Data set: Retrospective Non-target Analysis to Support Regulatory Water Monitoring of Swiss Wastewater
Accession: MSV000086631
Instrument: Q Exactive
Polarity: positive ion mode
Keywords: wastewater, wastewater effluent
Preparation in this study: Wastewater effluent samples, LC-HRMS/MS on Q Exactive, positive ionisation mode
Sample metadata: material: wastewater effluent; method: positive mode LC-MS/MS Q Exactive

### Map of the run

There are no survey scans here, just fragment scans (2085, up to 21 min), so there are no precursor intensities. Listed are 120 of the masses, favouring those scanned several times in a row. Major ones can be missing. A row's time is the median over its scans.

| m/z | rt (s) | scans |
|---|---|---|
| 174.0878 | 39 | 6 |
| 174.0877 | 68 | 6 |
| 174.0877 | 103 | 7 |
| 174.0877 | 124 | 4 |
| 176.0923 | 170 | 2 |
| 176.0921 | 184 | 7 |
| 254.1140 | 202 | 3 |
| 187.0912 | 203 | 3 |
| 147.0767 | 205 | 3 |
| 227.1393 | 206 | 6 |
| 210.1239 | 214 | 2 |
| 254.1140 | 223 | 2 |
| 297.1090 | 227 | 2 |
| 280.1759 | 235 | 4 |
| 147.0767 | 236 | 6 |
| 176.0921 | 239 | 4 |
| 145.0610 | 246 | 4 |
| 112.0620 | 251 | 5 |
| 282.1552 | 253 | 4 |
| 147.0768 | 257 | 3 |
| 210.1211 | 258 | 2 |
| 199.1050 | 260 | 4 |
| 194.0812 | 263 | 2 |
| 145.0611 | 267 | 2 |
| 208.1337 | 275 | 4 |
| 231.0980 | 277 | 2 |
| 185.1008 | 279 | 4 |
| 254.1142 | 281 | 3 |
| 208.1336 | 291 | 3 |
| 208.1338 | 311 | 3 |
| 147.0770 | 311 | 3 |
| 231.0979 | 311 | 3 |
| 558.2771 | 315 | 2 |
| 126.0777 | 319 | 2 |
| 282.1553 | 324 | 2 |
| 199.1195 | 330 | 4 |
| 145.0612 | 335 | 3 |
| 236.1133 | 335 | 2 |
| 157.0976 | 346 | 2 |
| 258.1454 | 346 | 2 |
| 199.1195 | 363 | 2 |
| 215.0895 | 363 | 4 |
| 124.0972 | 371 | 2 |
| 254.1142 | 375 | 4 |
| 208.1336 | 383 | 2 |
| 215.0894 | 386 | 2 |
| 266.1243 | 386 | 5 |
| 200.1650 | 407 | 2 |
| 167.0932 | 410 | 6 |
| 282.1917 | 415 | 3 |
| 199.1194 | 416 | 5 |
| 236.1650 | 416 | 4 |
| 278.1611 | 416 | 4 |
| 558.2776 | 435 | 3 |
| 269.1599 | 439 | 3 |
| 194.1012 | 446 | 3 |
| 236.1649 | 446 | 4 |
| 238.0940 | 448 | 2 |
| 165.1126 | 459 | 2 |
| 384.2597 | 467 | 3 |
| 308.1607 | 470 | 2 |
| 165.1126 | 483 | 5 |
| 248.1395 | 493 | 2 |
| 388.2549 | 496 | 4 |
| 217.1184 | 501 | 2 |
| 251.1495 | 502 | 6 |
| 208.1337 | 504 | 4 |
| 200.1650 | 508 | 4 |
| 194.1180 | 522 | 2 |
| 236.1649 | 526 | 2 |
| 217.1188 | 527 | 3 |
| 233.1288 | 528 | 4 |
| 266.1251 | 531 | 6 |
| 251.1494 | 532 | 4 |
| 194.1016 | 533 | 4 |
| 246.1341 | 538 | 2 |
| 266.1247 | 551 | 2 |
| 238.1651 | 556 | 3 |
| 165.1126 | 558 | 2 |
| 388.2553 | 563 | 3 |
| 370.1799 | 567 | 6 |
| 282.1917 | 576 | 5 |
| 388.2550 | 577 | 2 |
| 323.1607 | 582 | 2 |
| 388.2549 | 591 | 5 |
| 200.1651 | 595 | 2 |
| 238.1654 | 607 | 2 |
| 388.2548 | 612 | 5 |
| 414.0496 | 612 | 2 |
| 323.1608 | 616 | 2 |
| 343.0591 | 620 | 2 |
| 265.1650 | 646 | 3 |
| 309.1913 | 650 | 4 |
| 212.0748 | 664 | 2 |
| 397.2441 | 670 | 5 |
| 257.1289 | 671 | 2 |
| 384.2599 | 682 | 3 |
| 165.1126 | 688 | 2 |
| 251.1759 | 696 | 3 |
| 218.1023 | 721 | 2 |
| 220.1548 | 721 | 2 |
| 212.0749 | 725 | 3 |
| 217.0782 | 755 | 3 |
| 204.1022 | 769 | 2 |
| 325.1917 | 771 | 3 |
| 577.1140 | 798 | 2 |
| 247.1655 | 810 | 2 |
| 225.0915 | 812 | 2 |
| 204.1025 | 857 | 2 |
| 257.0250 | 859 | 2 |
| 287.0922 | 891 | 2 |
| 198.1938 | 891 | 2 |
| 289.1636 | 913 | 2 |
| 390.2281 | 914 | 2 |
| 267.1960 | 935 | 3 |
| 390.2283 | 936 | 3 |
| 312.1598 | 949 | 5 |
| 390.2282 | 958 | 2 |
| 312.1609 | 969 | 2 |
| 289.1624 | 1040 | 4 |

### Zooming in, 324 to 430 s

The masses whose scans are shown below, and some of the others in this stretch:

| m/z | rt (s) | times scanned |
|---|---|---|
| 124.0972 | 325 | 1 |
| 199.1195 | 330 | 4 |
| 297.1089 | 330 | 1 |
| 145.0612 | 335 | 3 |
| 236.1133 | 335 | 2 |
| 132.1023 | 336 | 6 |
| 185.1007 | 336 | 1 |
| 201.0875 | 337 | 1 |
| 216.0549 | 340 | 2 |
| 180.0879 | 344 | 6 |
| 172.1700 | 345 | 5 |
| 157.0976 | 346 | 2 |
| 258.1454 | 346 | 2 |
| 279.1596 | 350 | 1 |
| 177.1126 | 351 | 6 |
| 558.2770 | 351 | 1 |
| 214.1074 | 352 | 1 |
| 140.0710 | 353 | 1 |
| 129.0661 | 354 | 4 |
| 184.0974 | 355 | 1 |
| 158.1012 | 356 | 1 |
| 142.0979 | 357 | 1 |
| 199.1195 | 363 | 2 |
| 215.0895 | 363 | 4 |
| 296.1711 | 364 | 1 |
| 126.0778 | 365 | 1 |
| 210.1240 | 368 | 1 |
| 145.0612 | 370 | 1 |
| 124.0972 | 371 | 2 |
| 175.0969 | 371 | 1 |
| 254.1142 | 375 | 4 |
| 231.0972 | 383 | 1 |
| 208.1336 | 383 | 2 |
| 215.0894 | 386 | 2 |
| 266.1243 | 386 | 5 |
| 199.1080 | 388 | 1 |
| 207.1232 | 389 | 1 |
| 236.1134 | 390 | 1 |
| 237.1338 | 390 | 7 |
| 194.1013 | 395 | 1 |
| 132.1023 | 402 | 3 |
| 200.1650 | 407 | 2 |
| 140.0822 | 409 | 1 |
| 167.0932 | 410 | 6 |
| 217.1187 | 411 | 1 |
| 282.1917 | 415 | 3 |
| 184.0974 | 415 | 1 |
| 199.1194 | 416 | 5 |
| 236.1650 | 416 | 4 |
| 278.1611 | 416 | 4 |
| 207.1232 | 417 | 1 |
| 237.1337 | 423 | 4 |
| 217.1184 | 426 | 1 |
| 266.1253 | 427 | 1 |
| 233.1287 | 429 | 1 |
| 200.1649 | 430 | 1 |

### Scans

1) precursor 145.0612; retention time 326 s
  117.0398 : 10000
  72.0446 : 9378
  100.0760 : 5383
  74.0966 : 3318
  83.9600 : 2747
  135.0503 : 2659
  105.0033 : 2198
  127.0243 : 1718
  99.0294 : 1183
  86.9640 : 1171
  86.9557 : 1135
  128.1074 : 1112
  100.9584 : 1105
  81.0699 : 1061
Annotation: Ion formula probably C5H9N2O3+. A better scan would help confirm this. Much of the strong signal is not assigned to this ion.

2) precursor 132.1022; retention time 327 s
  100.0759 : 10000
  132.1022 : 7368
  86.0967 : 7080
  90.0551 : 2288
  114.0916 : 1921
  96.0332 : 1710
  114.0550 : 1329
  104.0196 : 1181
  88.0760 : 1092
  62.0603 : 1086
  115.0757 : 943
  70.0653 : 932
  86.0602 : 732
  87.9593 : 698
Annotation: Ion formula C6H14NO2+; adduct and structure open. Possibly formed in the source. Confidence 1.00.
Peak assignments:
  132.1022 C6H14NO2+ precursor
  115.0757 C6H11O2+
  114.0916 C6H12NO+
  100.0759 C5H10NO+
  90.0551 C3H8NO2+
  88.0760 C4H10NO+
  86.0967 C5H12N+
  86.0602 C4H8NO+
  70.0653 C4H8N+
  62.0603 C2H8NO+

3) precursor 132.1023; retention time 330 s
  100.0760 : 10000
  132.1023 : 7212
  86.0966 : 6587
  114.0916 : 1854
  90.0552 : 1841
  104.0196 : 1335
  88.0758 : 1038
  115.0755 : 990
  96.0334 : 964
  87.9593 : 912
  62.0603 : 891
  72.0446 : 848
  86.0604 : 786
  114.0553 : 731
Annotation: C6H14NO2+; most likely C6H13NO2 as [M+H]+. No structure assigned. Confidence 0.99.
Peak assignments:
  132.1023 C6H14NO2+ precursor
  115.0755 C6H11O2+
  114.0916 C6H12NO+
  100.0760 C5H10NO+
  90.0552 C3H8NO2+
  88.0758 C4H10NO+
  86.0966 C5H12N+
  86.0604 C4H8NO+
  72.0446 C3H6NO+
  62.0603 C2H8NO+
Candidates for C6H13NO2 [M+H]+, with the chance of each:
  Leucine, CC(C)CC(N)C(=O)O 0.13
  NAE 4:0, CCCC(=O)NCCO 0.05
  N-(2-hydroxyethyl)-2-methylpropanamide, CC(C)C(=O)NCCO 0.03
  other 0.79

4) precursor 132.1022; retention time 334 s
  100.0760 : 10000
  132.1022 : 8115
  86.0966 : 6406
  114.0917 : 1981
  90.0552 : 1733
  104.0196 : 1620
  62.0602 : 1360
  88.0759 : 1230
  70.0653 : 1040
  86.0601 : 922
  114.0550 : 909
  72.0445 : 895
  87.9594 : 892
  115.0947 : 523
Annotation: C6H14NO2+; most likely C6H13NO2 as [M+H]+. No structure assigned. Confidence 0.99.
Peak assignments:
  132.1022 C6H14NO2+ precursor
  114.0917 C6H12NO+
  100.0760 C5H10NO+
  90.0552 C3H8NO2+
  88.0759 C4H10NO+
  86.0966 C5H12N+
  86.0601 C4H8NO+
  72.0445 C3H6NO+
  70.0653 C4H8N+
  62.0602 C2H8NO+
Candidates for C6H13NO2 [M+H]+, with the chance of each:
  Leucine, CC(C)CC(N)C(=O)O 0.13
  NAE 4:0, CCCC(=O)NCCO 0.05
  N-(2-hydroxyethyl)-2-methylpropanamide, CC(C)C(=O)NCCO 0.03
  other 0.79

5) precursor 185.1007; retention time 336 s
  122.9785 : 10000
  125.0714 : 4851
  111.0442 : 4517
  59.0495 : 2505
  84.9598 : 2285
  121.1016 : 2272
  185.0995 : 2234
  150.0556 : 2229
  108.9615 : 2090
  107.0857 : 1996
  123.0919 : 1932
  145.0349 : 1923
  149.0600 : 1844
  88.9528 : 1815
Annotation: Ion formula probably C9H14NO3+. The selected precursor is its M+1 isotope peak.

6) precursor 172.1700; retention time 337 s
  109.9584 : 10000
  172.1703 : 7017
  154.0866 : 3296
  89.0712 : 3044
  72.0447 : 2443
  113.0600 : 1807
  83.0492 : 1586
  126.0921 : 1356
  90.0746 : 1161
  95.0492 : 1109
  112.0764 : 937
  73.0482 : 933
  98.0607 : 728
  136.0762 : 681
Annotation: Ion formula probably C10H22NO+.

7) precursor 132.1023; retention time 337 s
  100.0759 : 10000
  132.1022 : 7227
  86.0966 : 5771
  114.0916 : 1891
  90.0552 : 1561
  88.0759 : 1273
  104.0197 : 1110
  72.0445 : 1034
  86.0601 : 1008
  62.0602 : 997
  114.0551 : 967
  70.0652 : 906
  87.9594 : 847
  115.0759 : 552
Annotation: C6H14NO2+; most likely C6H13NO2 as [M+H]+. No structure assigned. Confidence 0.99.
Peak assignments:
  132.1022 C6H14NO2+ precursor
  115.0759 C6H11O2+
  114.0916 C6H12NO+
  100.0759 C5H10NO+
  90.0552 C3H8NO2+
  88.0759 C4H10NO+
  86.0966 C5H12N+
  86.0601 C4H8NO+
  72.0445 C3H6NO+
  70.0652 C4H8N+
  62.0602 C2H8NO+
Candidates for C6H13NO2 [M+H]+, with the chance of each:
  Leucine, CC(C)CC(N)C(=O)O 0.13
  NAE 4:0, CCCC(=O)NCCO 0.05
  N-(2-hydroxyethyl)-2-methylpropanamide, CC(C)C(=O)NCCO 0.03
  other 0.79

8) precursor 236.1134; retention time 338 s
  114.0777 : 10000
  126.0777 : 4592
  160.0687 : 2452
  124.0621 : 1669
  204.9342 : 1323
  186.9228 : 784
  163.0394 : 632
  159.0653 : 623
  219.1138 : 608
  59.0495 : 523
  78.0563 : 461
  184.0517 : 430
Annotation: Ion formula probably C9H18NO6+. The call may need more than this one scan. Much of the strong signal is not assigned to this ion.

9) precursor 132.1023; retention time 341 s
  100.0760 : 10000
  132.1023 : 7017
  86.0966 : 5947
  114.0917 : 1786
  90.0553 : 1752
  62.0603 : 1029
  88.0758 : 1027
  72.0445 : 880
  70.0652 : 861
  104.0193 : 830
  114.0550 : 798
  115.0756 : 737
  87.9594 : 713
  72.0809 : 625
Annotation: C6H14NO2+; most likely C6H13NO2 as [M+H]+. No structure assigned. Confidence 0.99.
Peak assignments:
  132.1023 C6H14NO2+ precursor
  115.0756 C6H11O2+
  114.0917 C6H12NO+
  100.0760 C5H10NO+
  90.0553 C3H8NO2+
  88.0758 C4H10NO+
  86.0966 C5H12N+
  72.0809 C4H10N+
  72.0445 C3H6NO+
  70.0652 C4H8N+
  62.0603 C2H8NO+
Candidates for C6H13NO2 [M+H]+, with the chance of each:
  Leucine, CC(C)CC(N)C(=O)O 0.13
  NAE 4:0, CCCC(=O)NCCO 0.05
  N-(2-hydroxyethyl)-2-methylpropanamide, CC(C)C(=O)NCCO 0.03
  other 0.79

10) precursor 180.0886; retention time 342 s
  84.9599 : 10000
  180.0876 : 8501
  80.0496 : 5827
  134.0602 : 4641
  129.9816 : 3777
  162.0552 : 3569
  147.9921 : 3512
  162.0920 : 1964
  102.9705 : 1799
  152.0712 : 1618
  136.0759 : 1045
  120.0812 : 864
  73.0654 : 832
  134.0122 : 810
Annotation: Ion formula probably C7H10N5O+. The call may need more than this one scan.

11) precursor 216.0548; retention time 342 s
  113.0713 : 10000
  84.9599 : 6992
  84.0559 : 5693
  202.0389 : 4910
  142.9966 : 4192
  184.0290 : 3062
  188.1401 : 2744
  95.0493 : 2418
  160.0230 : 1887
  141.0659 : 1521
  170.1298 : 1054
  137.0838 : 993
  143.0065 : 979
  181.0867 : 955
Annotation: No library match. No confident formula. Precursor loses CH4O to 184.0290. Small ions: 141.0659 C6H9N2O2+, 113.0713 C5H9N2O+, 95.0493 C6H7O+, 84.0559 C3H6N3+.

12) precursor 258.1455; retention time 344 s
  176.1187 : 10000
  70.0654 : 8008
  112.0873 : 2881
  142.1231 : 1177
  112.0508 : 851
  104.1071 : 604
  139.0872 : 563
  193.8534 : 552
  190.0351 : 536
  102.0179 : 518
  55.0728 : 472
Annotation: Ion formula probably C11H20N3O4+. Confidence 0.69.
Peak assignments:
  176.1187 C10H14N3+
  142.1231 C8H16NO+
  139.0872 C7H11N2O+
  112.0873 C5H10N3+
  112.0508 C4H6N3O+
  104.1071 C5H14NO+
  102.0179 C3H4NO3+
  70.0654 C4H8N+

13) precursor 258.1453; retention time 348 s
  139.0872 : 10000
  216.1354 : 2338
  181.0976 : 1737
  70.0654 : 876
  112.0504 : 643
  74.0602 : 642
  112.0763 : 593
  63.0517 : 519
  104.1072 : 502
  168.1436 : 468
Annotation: Best formula C11H19N3O4 as [M+H]+; not identified further.
Peak assignments:
  216.1354 C9H18N3O3+
  181.0976 C9H13N2O2+
  139.0872 C7H11N2O+
  112.0763 C6H10NO+
  112.0504 C4H6N3O+
  104.1072 C5H14NO+
  74.0602 C3H8NO+
  70.0654 C4H8N+

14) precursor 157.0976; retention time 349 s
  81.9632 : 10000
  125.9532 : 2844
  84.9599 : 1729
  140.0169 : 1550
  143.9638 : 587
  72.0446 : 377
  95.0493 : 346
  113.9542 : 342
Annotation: Ion formula C7H13N2O2+; adduct and structure open. Much of the strong signal is not assigned to this ion.

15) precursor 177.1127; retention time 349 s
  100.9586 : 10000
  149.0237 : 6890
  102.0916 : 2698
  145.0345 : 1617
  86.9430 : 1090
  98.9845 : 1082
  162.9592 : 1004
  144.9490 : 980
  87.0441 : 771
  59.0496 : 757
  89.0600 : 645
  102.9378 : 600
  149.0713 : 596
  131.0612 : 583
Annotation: Ion formula probably C8H17O4+. The call may need more than this one scan. Much of the strong signal is not assigned to this ion.

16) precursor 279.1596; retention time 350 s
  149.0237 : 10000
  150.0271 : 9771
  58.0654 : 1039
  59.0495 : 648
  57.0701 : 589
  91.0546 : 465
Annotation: [M+H]+ of C16H22O4; a weak lead is Dibutyl phthalate, CCCCOC(=O)c1ccccc1C(=O)OCCCC or something close to it. Much of the strong signal is not assigned to this ion.

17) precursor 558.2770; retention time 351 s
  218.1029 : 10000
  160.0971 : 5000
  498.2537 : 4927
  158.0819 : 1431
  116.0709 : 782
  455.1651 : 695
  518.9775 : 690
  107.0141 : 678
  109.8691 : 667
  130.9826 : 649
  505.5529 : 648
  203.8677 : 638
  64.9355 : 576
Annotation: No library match. No confident formula. Small ions: 160.0971 C7H14NO3+, 158.0819 C7H12NO3+, 116.0709 C5H10NO2+.

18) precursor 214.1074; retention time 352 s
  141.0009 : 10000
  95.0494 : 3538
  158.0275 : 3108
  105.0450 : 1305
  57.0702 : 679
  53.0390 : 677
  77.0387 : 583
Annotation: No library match. No confident formula. Small ions: 105.0450 C6H5N2+, 95.0494 C6H7O+, 77.0387 C6H5+, 57.0702 C4H9+, 53.0390 C4H5+.

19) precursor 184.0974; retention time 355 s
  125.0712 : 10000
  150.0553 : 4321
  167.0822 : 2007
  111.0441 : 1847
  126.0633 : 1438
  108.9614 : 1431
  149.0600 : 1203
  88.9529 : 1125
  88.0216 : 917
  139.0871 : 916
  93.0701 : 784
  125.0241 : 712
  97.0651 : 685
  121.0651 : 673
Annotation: Ion formula probably C9H14NO3+. Much of the strong signal is not assigned to this ion.

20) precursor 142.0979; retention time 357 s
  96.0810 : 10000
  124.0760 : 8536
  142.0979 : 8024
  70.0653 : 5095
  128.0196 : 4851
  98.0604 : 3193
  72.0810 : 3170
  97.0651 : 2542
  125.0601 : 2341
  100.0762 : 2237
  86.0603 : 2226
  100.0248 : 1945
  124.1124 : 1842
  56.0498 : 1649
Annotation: C6H12N3O+; most likely C6H11N3O as [M+H]+. No structure assigned.

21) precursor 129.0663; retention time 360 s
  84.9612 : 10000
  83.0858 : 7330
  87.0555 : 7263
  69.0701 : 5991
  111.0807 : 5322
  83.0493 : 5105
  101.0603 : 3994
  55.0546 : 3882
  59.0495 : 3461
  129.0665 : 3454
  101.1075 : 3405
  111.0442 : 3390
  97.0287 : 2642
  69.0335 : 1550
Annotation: C5H9N2O2+; most likely C5H8N2O2 as [M+H]+. No structure assigned.

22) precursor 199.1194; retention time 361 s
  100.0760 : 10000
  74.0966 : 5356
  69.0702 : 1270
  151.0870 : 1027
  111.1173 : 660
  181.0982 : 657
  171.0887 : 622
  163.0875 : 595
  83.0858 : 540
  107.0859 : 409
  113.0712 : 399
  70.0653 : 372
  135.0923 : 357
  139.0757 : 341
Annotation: C8H15N4O2+; most likely C8H14N4O2 as [M+H]+. No structure assigned. Confidence 0.85.
Peak assignments:
  171.0887 C6H11N4O2+
  100.0760 C5H10NO+
  83.0858 C6H11+
  74.0966 C4H12N+
  69.0702 C5H9+

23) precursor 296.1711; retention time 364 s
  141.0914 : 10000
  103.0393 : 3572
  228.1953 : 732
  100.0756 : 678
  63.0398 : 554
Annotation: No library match. Ranked ion formulas (unconfirmed): C12H26NO7+, score 0.81. If C12H26NO7+: assigned product ions: 141.0914 C8H13O2+, 103.0393 C4H7O3+.

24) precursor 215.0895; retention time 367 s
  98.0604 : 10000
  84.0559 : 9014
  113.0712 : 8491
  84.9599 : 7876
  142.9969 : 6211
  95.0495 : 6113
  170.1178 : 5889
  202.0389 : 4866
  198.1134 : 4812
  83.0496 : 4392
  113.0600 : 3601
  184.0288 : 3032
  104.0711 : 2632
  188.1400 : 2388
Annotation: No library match. No confident formula. Small ions: 113.0712 C5H9N2O+, 104.0711 C4H10NO2+, 98.0604 C5H8NO+, 84.0559 C3H6N3+.

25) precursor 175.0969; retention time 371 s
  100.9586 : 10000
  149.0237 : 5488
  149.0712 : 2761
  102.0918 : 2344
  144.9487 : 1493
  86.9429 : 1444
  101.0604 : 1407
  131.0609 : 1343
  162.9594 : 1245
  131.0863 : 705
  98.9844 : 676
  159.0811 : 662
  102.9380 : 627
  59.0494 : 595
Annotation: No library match. No confident formula. Small ions: 131.0609 C8H7N2+, 102.0918 C5H12NO+, 101.0604 C5H9O2+, 59.0494 C3H7O+.

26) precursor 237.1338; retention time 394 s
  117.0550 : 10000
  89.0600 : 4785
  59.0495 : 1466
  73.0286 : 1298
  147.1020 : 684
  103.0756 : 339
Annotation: C10H21O6+; most likely C10H20O6 as [M+H]+. No structure assigned. Confidence 0.99.
Peak assignments:
  147.1020 C7H15O3+
  117.0550 C5H9O3+
  89.0600 C4H9O2+
  73.0286 C3H5O2+
  59.0495 C3H7O+
Candidates for C10H20O6 [M+H]+, with the chance of each:
  methyl 2-[2-[2-(2-methoxyethoxy)ethoxy]ethoxy]acetate, COCCOCCOCCOCC(=O)OC 0.14
  other 0.86

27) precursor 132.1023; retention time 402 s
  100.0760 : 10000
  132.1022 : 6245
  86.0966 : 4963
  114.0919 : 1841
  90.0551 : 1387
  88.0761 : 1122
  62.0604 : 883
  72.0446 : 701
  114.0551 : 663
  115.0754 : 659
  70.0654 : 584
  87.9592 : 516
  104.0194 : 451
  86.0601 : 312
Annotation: C6H14NO2+; most likely C6H13NO2 as [M+H]+. No structure assigned. Confidence 0.99.
Peak assignments:
  132.1022 C6H14NO2+ precursor
  115.0754 C6H11O2+
  114.0919 C6H12NO+
  100.0760 C5H10NO+
  90.0551 C3H8NO2+
  88.0761 C4H10NO+
  86.0966 C5H12N+
  72.0446 C3H6NO+
  70.0654 C4H8N+
  62.0604 C2H8NO+
Candidates for C6H13NO2 [M+H]+, with the chance of each:
  Leucine, CC(C)CC(N)C(=O)O 0.13
  NAE 4:0, CCCC(=O)NCCO 0.05
  N-(2-hydroxyethyl)-2-methylpropanamide, CC(C)C(=O)NCCO 0.03
  other 0.79

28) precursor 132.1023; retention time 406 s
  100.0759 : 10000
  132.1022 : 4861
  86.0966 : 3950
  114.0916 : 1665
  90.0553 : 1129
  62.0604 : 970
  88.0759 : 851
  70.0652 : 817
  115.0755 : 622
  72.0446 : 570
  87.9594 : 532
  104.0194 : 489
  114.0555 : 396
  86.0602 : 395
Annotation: C6H14NO2+; most likely C6H13NO2 as [M+H]+. No structure assigned. Confidence 0.99.
Peak assignments:
  132.1022 C6H14NO2+ precursor
  115.0755 C6H11O2+
  114.0916 C6H12NO+
  100.0759 C5H10NO+
  90.0553 C3H8NO2+
  88.0759 C4H10NO+
  86.0966 C5H12N+
  72.0446 C3H6NO+
  70.0652 C4H8N+
  62.0604 C2H8NO+
Candidates for C6H13NO2 [M+H]+, with the chance of each:
  Leucine, CC(C)CC(N)C(=O)O 0.13
  NAE 4:0, CCCC(=O)NCCO 0.05
  N-(2-hydroxyethyl)-2-methylpropanamide, CC(C)C(=O)NCCO 0.03
  other 0.79

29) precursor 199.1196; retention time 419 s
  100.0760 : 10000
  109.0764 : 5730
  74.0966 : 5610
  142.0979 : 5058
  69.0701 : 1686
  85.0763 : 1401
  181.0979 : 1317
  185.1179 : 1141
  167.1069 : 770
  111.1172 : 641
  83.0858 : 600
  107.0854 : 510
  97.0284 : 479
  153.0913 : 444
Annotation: C8H15N4O2+; most likely C8H14N4O2 as [M+H]+. No structure assigned. Confidence 0.90.
Peak assignments:
  142.0979 C6H12N3O+
  109.0764 C6H9N2+
  100.0760 C5H10NO+
  97.0284 C5H5O2+
  85.0763 C4H9N2+
  83.0858 C6H11+
  74.0966 C4H12N+
  69.0701 C5H9+

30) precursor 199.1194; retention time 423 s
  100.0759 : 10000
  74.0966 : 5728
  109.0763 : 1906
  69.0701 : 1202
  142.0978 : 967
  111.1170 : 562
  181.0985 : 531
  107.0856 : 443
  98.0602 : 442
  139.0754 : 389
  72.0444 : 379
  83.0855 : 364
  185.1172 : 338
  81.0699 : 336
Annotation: C8H15N4O2+; most likely C8H14N4O2 as [M+H]+. No structure assigned. Confidence 0.92.
Peak assignments:
  142.0978 C6H12N3O+
  109.0763 C6H9N2+
  100.0759 C5H10NO+
  98.0602 C5H8NO+
  74.0966 C4H12N+
  69.0701 C5H9+

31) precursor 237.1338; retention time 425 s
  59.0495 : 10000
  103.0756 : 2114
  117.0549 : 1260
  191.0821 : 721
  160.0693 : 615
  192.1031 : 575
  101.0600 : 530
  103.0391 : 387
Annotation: C10H21O6+; most likely C10H20O6 as [M+H]+. No structure assigned. Confidence 0.99. Class: Carboxylic acids and derivatives.
Peak assignments:
  117.0549 C5H9O3+
  103.0756 C5H11O2+
  101.0600 C5H9O2+
  59.0495 C3H7O+
Candidates for C10H20O6 [M+H]+, with the chance of each:
  2-methoxyethyl 2-[2-(2-methoxyethoxy)ethoxy]acetate, COCCOCCOCC(=O)OCCOC 0.11
  methyl 2-[2-[2-(2-methoxyethoxy)ethoxy]ethoxy]acetate, COCCOCCOCCOCC(=O)OC 0.07
  other 0.82

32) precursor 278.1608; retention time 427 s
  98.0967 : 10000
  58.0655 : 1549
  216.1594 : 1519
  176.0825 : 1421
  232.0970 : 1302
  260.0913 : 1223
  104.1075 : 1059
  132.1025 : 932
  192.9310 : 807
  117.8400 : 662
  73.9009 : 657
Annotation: Ion formula C12H24NO6+; adduct and structure open. This ion alone may not settle the call. Confidence 0.95.
Peak assignments:
  216.1594 C11H22NO3+
  132.1025 C6H14NO2+
  104.1075 C5H14NO+
  98.0967 C6H12N+
  58.0655 C3H8N+

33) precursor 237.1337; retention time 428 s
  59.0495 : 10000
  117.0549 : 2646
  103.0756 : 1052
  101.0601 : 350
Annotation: C10H21O6+; most likely C10H20O6 as [M+H]+. No structure assigned. Confidence 0.99. Class: Carboxylic acids and derivatives.
Peak assignments:
  117.0549 C5H9O3+
  103.0756 C5H11O2+
  59.0495 C3H7O+
Candidates for C10H20O6 [M+H]+, with the chance of each:
  2-methoxyethyl 2-[2-(2-methoxyethoxy)ethoxy]acetate, COCCOCCOCC(=O)OCCOC 0.11
  methyl 2-[2-[2-(2-methoxyethoxy)ethoxy]ethoxy]acetate, COCCOCCOCCOCC(=O)OC 0.07
  other 0.82

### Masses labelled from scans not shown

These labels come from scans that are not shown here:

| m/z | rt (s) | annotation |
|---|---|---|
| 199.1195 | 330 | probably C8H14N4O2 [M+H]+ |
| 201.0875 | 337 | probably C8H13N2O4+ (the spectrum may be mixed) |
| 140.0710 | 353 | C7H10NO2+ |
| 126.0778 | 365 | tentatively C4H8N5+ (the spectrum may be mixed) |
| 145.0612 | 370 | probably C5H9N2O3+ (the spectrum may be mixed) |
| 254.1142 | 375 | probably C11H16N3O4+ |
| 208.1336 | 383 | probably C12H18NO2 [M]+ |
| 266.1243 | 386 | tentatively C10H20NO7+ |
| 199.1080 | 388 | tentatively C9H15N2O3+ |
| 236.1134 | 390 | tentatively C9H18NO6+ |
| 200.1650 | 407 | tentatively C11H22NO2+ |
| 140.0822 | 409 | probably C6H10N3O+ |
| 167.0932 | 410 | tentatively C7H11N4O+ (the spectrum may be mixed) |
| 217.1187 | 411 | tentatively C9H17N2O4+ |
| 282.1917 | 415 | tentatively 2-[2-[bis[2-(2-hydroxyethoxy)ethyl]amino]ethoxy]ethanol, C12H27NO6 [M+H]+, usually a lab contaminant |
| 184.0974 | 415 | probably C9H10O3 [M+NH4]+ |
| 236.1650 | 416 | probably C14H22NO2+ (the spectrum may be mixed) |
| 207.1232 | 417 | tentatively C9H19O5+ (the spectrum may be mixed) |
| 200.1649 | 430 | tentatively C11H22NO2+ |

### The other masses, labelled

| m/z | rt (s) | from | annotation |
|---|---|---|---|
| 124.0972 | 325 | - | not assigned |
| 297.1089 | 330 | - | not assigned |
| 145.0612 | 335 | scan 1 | tentatively C5H9N2O3+ (the spectrum may be mixed) |
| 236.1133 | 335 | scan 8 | tentatively C9H18NO6+ (the spectrum may be mixed) |
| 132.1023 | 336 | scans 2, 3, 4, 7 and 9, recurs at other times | probably C6H13NO2 [M+H]+ (perhaps background, or a peak's tail) |
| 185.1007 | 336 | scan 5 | perhaps an isotope peak of C9H14NO3+ |
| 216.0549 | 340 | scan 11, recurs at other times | not assigned (perhaps background, or a peak's tail) |
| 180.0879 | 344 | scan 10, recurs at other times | tentatively C7H10N5O+ (perhaps background, or a peak's tail) |
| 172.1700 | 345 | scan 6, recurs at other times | tentatively C10H22NO+ (perhaps background, or a peak's tail) |
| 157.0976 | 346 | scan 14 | probably C7H13N2O2+ (the spectrum may be mixed) |
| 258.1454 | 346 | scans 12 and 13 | probably C11H19N3O4 [M+H]+ |
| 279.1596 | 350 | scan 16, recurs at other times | tentatively Dibutyl phthalate or an isomer, C16H22O4 [M+H]+ (the spectrum may be mixed), usually a lab contaminant (perhaps background, or a peak's tail) |
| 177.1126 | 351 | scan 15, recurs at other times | tentatively C8H17O4+ (the spectrum may be mixed) (perhaps background, or a peak's tail) |
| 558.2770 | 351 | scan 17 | not assigned |
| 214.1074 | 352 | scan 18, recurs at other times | not assigned (perhaps background, or a peak's tail) |
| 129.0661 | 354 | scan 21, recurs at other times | probably C5H8N2O2 [M+H]+ (perhaps background, or a peak's tail) |
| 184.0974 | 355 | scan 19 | tentatively C9H14NO3+ (the spectrum may be mixed) |
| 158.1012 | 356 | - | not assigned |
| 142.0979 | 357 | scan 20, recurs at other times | probably C6H11N3O [M+H]+ (perhaps background, or a peak's tail) |
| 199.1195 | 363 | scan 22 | probably C8H14N4O2 [M+H]+ |
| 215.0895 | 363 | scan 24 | not assigned |
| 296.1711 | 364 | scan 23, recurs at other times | not assigned (perhaps background, or a peak's tail) |
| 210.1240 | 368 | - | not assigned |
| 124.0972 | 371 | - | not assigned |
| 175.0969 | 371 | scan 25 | not assigned |
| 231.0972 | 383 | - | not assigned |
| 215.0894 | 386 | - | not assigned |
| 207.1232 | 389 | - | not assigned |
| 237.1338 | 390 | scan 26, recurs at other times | probably C10H20O6 [M+H]+ (perhaps background, or a peak's tail) |
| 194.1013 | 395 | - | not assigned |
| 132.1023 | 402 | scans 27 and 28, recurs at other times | probably C6H13NO2 [M+H]+ (perhaps background, or a peak's tail) |
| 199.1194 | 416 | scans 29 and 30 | probably C8H14N4O2 [M+H]+ |
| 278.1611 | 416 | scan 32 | probably C12H24NO6+ |
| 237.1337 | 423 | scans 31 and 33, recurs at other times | probably C10H20O6 [M+H]+ (perhaps background, or a peak's tail) |
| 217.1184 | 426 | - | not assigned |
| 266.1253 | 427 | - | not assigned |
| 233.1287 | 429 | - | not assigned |